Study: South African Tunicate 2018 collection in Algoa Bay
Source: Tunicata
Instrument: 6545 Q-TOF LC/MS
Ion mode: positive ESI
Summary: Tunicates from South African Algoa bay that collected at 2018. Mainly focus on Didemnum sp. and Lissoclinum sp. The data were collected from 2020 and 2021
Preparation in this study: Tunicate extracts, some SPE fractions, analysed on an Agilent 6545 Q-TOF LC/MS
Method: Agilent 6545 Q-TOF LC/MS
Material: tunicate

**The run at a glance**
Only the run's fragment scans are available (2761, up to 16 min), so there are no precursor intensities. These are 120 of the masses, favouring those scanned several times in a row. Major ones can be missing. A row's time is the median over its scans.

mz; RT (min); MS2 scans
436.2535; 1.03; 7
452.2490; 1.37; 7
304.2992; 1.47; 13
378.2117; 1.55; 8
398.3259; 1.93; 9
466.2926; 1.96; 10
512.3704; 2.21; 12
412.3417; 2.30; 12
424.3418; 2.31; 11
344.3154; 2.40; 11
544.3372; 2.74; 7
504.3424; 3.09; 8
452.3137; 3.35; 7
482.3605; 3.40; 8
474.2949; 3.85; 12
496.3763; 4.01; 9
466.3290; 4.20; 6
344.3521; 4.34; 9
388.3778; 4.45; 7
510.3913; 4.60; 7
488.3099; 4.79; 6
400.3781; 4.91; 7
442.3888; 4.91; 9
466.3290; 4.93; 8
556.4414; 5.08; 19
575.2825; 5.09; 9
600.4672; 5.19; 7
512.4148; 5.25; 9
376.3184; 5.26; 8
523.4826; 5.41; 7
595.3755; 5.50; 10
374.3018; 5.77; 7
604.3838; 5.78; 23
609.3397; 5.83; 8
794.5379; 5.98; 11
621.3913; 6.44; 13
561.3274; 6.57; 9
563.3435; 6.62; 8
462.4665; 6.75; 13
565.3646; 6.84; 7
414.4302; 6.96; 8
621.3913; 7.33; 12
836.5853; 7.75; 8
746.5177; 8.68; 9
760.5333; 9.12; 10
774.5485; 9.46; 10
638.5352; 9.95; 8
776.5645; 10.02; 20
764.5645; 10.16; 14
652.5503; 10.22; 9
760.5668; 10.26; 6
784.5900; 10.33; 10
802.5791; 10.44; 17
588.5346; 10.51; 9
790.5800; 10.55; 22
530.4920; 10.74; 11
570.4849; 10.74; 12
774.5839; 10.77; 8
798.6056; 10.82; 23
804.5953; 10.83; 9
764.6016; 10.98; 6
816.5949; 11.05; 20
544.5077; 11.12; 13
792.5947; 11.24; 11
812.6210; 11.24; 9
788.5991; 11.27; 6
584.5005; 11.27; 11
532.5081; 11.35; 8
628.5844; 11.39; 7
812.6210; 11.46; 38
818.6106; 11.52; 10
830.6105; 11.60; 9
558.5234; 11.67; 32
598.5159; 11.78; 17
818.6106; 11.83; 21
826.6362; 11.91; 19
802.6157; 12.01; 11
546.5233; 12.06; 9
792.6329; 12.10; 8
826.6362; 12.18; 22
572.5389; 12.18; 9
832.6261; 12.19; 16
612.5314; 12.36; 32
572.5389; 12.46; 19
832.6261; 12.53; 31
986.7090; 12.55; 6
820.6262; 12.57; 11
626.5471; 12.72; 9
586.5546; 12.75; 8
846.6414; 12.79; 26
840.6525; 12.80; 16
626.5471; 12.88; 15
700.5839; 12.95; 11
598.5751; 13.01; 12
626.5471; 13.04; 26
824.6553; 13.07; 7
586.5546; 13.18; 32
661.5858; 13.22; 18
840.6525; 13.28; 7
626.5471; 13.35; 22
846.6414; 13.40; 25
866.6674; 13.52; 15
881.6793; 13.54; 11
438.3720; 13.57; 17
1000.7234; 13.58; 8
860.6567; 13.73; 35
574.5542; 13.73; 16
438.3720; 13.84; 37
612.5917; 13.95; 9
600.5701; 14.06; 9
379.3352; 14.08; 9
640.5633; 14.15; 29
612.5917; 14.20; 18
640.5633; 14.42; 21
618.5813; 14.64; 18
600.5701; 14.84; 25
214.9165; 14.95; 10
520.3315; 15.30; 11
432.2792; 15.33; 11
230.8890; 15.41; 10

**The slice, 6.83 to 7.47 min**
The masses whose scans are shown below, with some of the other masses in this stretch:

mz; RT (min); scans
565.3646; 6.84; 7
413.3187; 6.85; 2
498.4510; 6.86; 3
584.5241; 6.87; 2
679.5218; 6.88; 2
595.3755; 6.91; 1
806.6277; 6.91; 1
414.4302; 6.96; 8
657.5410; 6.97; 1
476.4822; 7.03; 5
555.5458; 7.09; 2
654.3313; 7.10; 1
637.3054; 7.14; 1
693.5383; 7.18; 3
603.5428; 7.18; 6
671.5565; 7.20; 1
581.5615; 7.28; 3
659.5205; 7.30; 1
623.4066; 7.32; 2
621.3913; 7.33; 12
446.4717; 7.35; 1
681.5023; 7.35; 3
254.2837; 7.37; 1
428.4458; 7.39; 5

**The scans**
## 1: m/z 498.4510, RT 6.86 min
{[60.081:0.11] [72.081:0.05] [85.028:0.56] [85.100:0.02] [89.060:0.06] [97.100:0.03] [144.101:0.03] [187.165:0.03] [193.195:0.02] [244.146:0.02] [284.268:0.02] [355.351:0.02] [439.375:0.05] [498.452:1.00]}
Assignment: Level 3: CAR 23:0 | C30H59NO4 | [M+H]+.
Peak formulas, by exact mass:
  m/z 60.081 C3H10N+
  m/z 72.081 C4H10N+
  m/z 85.028 C4H5O2+
  m/z 97.100 C7H13+
  m/z 144.101 C7H14NO2+
  m/z 193.195 C14H25+
  m/z 439.375 C27H51O4+ (C3H9N lost)
  m/z 498.452 precursor

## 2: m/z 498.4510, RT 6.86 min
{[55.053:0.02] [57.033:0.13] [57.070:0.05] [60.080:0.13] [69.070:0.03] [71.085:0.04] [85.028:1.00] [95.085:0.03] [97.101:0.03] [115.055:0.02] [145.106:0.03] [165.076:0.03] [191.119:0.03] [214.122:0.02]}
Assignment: Composition C30H60NO4+; not identified further. Estimated probability 1.00. Class: Fatty Acyls.
Peak formulas, by exact mass:
  m/z 57.033 C3H5O+
  m/z 57.070 C4H9+
  m/z 60.080 C3H10N+
  m/z 85.028 C4H5O2+

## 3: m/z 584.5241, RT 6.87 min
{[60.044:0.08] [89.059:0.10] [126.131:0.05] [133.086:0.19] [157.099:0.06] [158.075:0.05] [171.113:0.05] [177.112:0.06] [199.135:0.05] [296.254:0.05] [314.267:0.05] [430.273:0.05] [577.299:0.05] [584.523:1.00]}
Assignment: Low-mass fragments fit 133.086 C6H13O3+, 89.059 C4H9O2+, 60.044 C2H6NO+. No formula scored well. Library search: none.

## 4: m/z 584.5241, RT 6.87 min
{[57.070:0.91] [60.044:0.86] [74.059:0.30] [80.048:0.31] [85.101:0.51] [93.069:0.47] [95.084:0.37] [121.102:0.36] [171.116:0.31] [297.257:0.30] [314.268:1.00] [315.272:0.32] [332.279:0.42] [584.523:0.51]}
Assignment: Ion formula probably C35H70NO5+. Estimated probability 0.61.
Peak formulas, by exact mass:
  m/z 57.070 C4H9+
  m/z 85.101 C6H13+
  m/z 95.084 C7H11+
  m/z 171.116 C13H15+
  m/z 297.257 C22H33+
  m/z 314.268 C18H36NO3+
  m/z 332.279 C18H38NO4+
  m/z 584.523 precursor

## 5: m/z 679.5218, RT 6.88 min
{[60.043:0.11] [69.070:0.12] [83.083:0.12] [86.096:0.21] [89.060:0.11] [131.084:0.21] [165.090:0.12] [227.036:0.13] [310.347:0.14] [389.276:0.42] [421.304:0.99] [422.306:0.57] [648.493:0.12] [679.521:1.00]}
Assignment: Low-mass fragments fit 89.060 C4H9O2+, 86.096 C5H12N+, 69.070 C5H9+. No formula scored well. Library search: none.

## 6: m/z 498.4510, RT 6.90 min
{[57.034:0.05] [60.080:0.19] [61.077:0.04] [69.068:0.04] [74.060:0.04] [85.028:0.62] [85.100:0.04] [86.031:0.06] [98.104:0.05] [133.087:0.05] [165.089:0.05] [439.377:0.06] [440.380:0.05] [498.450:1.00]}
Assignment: Lipid: CAR 23:0 (C30H59NO4, [M+H]+).
Peak formulas, by exact mass:
  m/z 57.034 C3H5O+
  m/z 60.080 C3H10N+
  m/z 74.060 C3H8NO+
  m/z 85.028 C4H5O2+
  m/z 85.100 C6H13+
  m/z 439.377 C27H51O4+ (C3H9N lost)
  m/z 498.450 precursor

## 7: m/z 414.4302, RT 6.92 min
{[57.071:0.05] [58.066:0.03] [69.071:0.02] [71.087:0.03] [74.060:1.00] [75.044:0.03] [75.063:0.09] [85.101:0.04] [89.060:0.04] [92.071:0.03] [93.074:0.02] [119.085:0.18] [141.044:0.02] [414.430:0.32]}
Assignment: Ion formula probably C26H56NO2+. Estimated probability 0.85.
Peak formulas, by exact mass:
  m/z 74.060 C3H8NO+
  m/z 85.101 C6H13+
  m/z 414.430 precursor

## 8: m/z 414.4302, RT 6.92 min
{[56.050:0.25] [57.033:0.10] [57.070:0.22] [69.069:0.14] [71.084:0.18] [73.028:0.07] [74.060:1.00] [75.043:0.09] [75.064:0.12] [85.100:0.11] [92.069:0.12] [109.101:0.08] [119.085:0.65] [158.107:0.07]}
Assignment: Ion C26H56NO2+, likely [M+H]+ of C26H55NO2; structure open. Estimated probability 0.77.
Peak formulas, by exact mass:
  m/z 56.050 C3H6N+
  m/z 57.033 C3H5O+
  m/z 57.070 C4H9+
  m/z 69.069 C5H9+
  m/z 71.084 C5H11+
  m/z 73.028 C3H5O2+
  m/z 74.060 C3H8NO+
  m/z 75.043 C3H7O2+
  m/z 85.100 C6H13+
  m/z 109.101 C8H13+

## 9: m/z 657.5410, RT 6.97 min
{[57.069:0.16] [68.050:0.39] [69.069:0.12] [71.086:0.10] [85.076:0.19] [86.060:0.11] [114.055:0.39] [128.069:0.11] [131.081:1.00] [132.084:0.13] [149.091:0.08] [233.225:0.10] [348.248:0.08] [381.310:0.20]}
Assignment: Low-mass fragments fit 149.091 C5H13N2O3+, 131.081 C5H11N2O2+, 114.055 C5H8NO2+, 86.060 C4H8NO+, 85.076 C4H9N2+, 71.086 C5H11+, 69.069 C5H9+, 68.050 C4H6N+, 57.069 C4H9+. Candidate ion formulas, none certain: C37H73N2O7+, score 0.40. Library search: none.

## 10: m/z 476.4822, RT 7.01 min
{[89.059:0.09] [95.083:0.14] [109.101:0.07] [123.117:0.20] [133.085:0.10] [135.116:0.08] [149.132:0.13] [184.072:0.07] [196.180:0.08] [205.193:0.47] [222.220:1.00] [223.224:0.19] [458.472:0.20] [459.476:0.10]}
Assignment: Ion formula probably C32H62NO+. Estimated probability 0.51.
Peak formulas, by exact mass:
  m/z 109.101 C8H13+
  m/z 123.117 C9H15+
  m/z 135.116 C10H15+
  m/z 149.132 C11H17+
  m/z 205.193 C15H25+
  m/z 222.220 C15H28N+
  m/z 458.472 C32H60N+ (H2O lost)

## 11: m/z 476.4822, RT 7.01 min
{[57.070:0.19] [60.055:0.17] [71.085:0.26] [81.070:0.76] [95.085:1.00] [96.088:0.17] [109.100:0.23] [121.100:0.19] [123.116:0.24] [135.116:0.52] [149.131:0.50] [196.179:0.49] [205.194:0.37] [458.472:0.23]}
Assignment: The ion is best explained as C32H62NO+.
Peak formulas, by exact mass:
  m/z 57.070 C4H9+
  m/z 71.085 C5H11+
  m/z 81.070 C6H9+
  m/z 95.085 C7H11+
  m/z 109.100 C8H13+
  m/z 121.100 C9H13+
  m/z 123.116 C9H15+
  m/z 135.116 C10H15+
  m/z 149.131 C11H17+
  m/z 205.194 C15H25+
  m/z 458.472 C32H60N+ (H2O lost)

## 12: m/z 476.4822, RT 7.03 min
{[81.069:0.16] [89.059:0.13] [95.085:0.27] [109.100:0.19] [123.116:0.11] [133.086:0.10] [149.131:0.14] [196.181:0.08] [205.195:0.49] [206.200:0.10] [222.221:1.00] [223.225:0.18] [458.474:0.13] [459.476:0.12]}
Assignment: Ion formula probably C32H62NO+. Estimated probability 0.51.
Peak formulas, by exact mass:
  m/z 81.069 C6H9+
  m/z 95.085 C7H11+
  m/z 109.100 C8H13+
  m/z 123.116 C9H15+
  m/z 149.131 C11H17+
  m/z 205.195 C15H25+
  m/z 222.221 C15H28N+

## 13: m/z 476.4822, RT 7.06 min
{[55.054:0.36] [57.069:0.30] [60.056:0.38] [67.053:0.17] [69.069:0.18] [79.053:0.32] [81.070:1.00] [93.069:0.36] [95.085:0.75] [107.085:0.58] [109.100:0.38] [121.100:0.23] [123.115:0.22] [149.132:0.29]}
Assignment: Candidate ion formulas, none certain: C32H62NO+, score 0.87. Assuming C32H62NO+: fragment formulas: 149.132 C11H17+, 121.100 C9H13+, 109.100 C8H13+, 107.085 C8H11+, 95.085 C7H11+, 93.069 C7H9+, 81.070 C6H9+, 79.053 C6H7+, 69.069 C5H9+, 57.069 C4H9+, 55.054 C4H7+. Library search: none.

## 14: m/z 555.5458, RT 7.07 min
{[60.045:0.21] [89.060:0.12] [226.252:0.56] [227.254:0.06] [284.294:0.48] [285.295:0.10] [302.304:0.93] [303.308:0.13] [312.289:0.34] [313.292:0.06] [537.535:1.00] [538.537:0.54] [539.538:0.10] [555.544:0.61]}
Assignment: Ion C34H71N2O3+, likely [M+H]+ of C34H70N2O3; structure open. Estimated probability 0.93.
Peak formulas, by exact mass:
  m/z 60.045 C2H6NO+
  m/z 226.252 C15H32N+
  m/z 284.294 C18H38NO+
  m/z 302.304 C18H40NO2+
  m/z 312.289 C19H38NO2+
  m/z 537.535 C34H69N2O2+ (H2O lost)
  m/z 555.544 precursor

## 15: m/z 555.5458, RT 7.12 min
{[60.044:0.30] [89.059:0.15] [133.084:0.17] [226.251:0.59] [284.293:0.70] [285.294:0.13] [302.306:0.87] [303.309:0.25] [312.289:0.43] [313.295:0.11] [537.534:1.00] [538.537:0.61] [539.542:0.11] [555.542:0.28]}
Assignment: Ion C34H71N2O3+, likely [M+H]+ of C34H70N2O3; structure open. Estimated probability 0.92.
Peak formulas, by exact mass:
  m/z 60.044 C2H6NO+
  m/z 226.251 C15H32N+
  m/z 284.293 C18H38NO+
  m/z 302.306 C18H40NO2+
  m/z 312.289 C19H38NO2+
  m/z 537.534 C34H69N2O2+ (H2O lost)
  m/z 555.542 precursor

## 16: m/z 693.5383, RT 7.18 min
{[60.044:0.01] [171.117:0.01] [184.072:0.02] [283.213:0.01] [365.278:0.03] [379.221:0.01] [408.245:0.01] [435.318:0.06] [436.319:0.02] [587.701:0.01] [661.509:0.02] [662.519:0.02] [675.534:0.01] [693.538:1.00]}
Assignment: Precursor loses CH4O to 661.509. Low-mass fragments fit 60.044 C2H6NO+. No formula scored well. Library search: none.

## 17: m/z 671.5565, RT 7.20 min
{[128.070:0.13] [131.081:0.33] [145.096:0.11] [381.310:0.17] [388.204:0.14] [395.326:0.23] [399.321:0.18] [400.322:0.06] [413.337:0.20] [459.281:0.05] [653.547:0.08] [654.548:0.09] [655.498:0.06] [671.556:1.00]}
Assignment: Low-mass fragments fit 131.081 C5H11N2O2+. No formula scored well. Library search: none.

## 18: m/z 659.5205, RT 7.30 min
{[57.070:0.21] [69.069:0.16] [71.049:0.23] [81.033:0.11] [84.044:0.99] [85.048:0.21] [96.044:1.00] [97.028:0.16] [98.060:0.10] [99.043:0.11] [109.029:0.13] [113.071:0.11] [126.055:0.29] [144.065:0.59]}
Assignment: Low-mass fragments fit 144.065 C6H10NO3+, 126.055 C6H8NO2+, 113.071 C5H9N2O+, 98.060 C5H8NO+, 97.028 C5H5O2+, 84.044 C4H6NO+, 81.033 C5H5O+, 69.069 C5H9+, 57.070 C4H9+. No formula scored well. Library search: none.

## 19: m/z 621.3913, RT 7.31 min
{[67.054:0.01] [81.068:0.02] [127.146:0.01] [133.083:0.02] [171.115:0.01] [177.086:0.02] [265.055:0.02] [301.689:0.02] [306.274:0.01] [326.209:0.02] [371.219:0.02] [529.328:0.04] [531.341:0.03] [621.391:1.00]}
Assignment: Low-mass fragments fit 67.054 C5H7+. No formula scored well. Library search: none.

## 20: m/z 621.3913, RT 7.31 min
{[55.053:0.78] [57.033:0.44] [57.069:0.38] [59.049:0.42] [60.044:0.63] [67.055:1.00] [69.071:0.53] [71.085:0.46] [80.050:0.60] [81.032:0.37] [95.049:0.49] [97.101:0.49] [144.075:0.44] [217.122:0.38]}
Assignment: Low-mass fragments fit 97.101 C7H13+, 95.049 C6H7O+, 71.085 C5H11+, 60.044 C2H6NO+, 59.049 C3H7O+, 57.069 C4H9+, 57.033 C3H5O+, 55.053 C4H7+. No formula scored well. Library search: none.

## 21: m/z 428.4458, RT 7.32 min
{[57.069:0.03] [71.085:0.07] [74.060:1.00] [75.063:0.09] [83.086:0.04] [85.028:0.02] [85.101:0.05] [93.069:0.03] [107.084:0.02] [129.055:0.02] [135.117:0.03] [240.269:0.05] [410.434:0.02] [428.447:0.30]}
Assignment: Ion C27H58NO2+, likely [M+H]+ of C27H57NO2; structure open. Estimated probability 0.82.
Peak formulas, by exact mass:
  m/z 71.085 C5H11+
  m/z 74.060 C3H8NO+
  m/z 85.101 C6H13+
  m/z 240.269 C16H34N+ (C11H24O2 lost)
  m/z 428.447 precursor

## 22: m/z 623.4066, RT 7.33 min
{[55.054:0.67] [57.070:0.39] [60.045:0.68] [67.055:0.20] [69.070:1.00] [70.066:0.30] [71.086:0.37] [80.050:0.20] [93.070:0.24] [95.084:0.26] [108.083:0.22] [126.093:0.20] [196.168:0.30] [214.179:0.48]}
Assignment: Low-mass fragments fit 93.070 C7H9+, 70.066 C4H8N+, 69.070 C5H9+, 67.055 C5H7+, 60.045 C2H6NO+, 57.070 C4H9+, 55.054 C4H7+. No formula scored well. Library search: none.

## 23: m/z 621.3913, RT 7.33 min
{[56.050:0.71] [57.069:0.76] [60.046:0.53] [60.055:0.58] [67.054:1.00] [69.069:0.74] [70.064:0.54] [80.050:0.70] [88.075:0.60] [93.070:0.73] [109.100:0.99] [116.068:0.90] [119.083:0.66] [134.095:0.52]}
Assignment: Ion formula probably C37H53N2O6+. Estimated probability 0.58.
Peak formulas, by exact mass:
  m/z 56.050 C3H6N+
  m/z 57.069 C4H9+
  m/z 67.054 C5H7+
  m/z 70.064 C4H8N+
  m/z 80.050 C5H6N+
  m/z 88.075 C4H10NO+
  m/z 93.070 C7H9+
  m/z 134.095 C9H12N+

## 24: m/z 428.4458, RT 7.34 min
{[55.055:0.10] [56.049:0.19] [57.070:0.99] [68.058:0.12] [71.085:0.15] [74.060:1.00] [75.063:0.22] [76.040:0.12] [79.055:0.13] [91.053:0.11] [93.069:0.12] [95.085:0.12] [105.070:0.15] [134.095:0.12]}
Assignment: Ion C27H58NO2+, likely [M+H]+ of C27H57NO2; structure open. A better scan would help confirm this. Estimated probability 0.78.
Peak formulas, by exact mass:
  m/z 55.055 C4H7+
  m/z 56.049 C3H6N+
  m/z 57.070 C4H9+
  m/z 71.085 C5H11+
  m/z 74.060 C3H8NO+
  m/z 76.040 C2H6NO2+
  m/z 79.055 C6H7+
  m/z 93.069 C7H9+
  m/z 95.085 C7H11+

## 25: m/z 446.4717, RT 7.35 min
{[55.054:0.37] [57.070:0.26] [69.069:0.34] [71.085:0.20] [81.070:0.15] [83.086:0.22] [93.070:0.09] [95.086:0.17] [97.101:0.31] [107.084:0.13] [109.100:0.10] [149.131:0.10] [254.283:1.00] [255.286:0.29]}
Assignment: Candidate ion formulas, none certain: C31H60N+, score 0.79. Assuming C31H60N+: fragments: 254.283 C17H36N+, 109.100 C8H13+, 107.084 C8H11+, 97.101 C7H13+, 95.086 C7H11+, 93.070 C7H9+, 83.086 C6H11+, 81.070 C6H9+, 71.085 C5H11+, 69.069 C5H9+, 57.070 C4H9+, 55.054 C4H7+. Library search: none.

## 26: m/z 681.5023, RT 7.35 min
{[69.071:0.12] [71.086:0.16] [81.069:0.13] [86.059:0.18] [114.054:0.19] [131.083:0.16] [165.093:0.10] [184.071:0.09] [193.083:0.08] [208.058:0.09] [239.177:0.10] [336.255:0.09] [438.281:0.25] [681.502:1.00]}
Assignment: Low-mass fragments fit 114.054 C5H8NO2+, 86.059 C4H8NO+, 71.086 C5H11+. No formula scored well. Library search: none.

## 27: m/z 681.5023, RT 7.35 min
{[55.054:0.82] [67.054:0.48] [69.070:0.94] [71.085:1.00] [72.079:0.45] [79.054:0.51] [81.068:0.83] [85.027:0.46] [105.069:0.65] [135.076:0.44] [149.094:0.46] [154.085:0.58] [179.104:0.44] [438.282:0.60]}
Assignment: Low-mass fragments fit 105.069 C8H9+, 79.054 C6H7+, 71.085 C5H11+, 69.070 C5H9+, 67.054 C5H7+, 55.054 C4H7+. No formula scored well. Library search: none.

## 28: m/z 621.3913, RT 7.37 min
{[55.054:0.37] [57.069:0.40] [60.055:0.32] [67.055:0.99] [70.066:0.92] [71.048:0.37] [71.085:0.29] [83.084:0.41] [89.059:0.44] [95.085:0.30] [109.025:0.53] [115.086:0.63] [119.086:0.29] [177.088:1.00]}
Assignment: Low-mass fragments fit 115.086 C5H11N2O+, 95.085 C7H11+, 89.059 C4H9O2+, 71.085 C5H11+, 70.066 C4H8N+, 67.055 C5H7+, 57.069 C4H9+, 55.054 C4H7+. No formula scored well. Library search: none.

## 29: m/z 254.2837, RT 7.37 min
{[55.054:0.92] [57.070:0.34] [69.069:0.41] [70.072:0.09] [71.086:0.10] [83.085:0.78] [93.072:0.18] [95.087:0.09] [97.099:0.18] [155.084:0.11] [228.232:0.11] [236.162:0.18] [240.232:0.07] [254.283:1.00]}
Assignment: Candidate ion formulas, none certain: C17H36N+, score 0.68. The first would be C17H35N as [M+H]+. Assuming C17H36N+: assigned product ions: 83.085 C6H11+, 71.086 C5H11+, 69.069 C5H9+, 57.070 C4H9+, 55.054 C4H7+. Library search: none.

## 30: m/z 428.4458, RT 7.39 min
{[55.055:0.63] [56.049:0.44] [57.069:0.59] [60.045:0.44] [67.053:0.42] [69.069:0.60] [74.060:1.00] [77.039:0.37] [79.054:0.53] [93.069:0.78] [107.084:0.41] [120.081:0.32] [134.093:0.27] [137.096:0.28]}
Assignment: Ion formula probably C27H58NO2+. A better scan would help confirm this.

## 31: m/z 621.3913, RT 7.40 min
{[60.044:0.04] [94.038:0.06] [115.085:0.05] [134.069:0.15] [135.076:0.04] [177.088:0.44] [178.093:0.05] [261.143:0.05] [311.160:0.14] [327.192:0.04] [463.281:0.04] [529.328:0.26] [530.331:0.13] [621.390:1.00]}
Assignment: Low-mass fragments fit 60.044 C2H6NO+. No formula scored well. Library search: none.

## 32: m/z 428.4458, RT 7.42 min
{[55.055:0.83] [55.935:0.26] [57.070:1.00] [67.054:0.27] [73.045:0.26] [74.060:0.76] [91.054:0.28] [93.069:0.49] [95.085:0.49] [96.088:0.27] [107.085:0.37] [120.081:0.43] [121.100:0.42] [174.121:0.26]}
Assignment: Ion formula probably C27H58NO2+. A better scan would help confirm this.

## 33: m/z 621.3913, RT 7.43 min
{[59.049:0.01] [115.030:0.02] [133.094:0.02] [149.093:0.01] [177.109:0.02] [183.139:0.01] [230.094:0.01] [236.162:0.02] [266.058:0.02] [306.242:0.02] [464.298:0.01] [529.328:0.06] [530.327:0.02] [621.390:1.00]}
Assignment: Precursor loses C3H9NO2 to 530.327. Low-mass fragments fit 59.049 C3H7O+. No formula scored well. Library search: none.

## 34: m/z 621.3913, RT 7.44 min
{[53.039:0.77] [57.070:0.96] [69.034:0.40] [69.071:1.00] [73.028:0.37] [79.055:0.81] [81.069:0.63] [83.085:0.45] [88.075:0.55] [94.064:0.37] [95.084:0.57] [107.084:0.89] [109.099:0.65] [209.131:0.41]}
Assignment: Low-mass fragments fit 95.084 C7H11+, 88.075 C4H10NO+, 83.085 C6H11+, 81.069 C6H9+, 79.055 C6H7+, 73.028 C3H5O2+, 57.070 C4H9+. No formula scored well. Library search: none.

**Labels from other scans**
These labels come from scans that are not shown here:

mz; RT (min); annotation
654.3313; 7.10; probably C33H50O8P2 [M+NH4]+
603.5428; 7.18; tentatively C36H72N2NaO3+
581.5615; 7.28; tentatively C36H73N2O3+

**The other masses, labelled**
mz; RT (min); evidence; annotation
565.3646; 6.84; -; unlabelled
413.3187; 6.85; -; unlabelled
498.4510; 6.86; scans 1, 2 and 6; CAR 23:0, C30H59NO4 [M+H]+
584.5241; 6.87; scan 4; tentatively C35H70NO5+
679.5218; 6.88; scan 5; unlabelled
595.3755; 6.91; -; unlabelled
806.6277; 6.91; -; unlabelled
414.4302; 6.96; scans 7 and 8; probably C26H55NO2 [M+H]+
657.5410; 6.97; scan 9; unlabelled
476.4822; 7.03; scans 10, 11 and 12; tentatively C32H62NO+
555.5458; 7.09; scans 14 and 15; probably C34H70N2O3 [M+H]+
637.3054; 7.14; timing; probably [M+H]+ of the molecule that gives 654.3313 (C33H50O8P2)
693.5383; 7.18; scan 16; unlabelled
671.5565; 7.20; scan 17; unlabelled
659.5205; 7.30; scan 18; unlabelled
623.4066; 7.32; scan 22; unlabelled
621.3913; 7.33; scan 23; tentatively C37H53N2O6+
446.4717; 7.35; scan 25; unlabelled
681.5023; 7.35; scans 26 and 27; unlabelled
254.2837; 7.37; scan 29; unlabelled
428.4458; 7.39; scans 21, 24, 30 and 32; probably C27H57NO2 [M+H]+

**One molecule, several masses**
- At 7.10 min, 2 masses probably come from one molecule, C33H50O8P2: 654.3313 [M+NH4]+ and 637.3054 [M+H]+.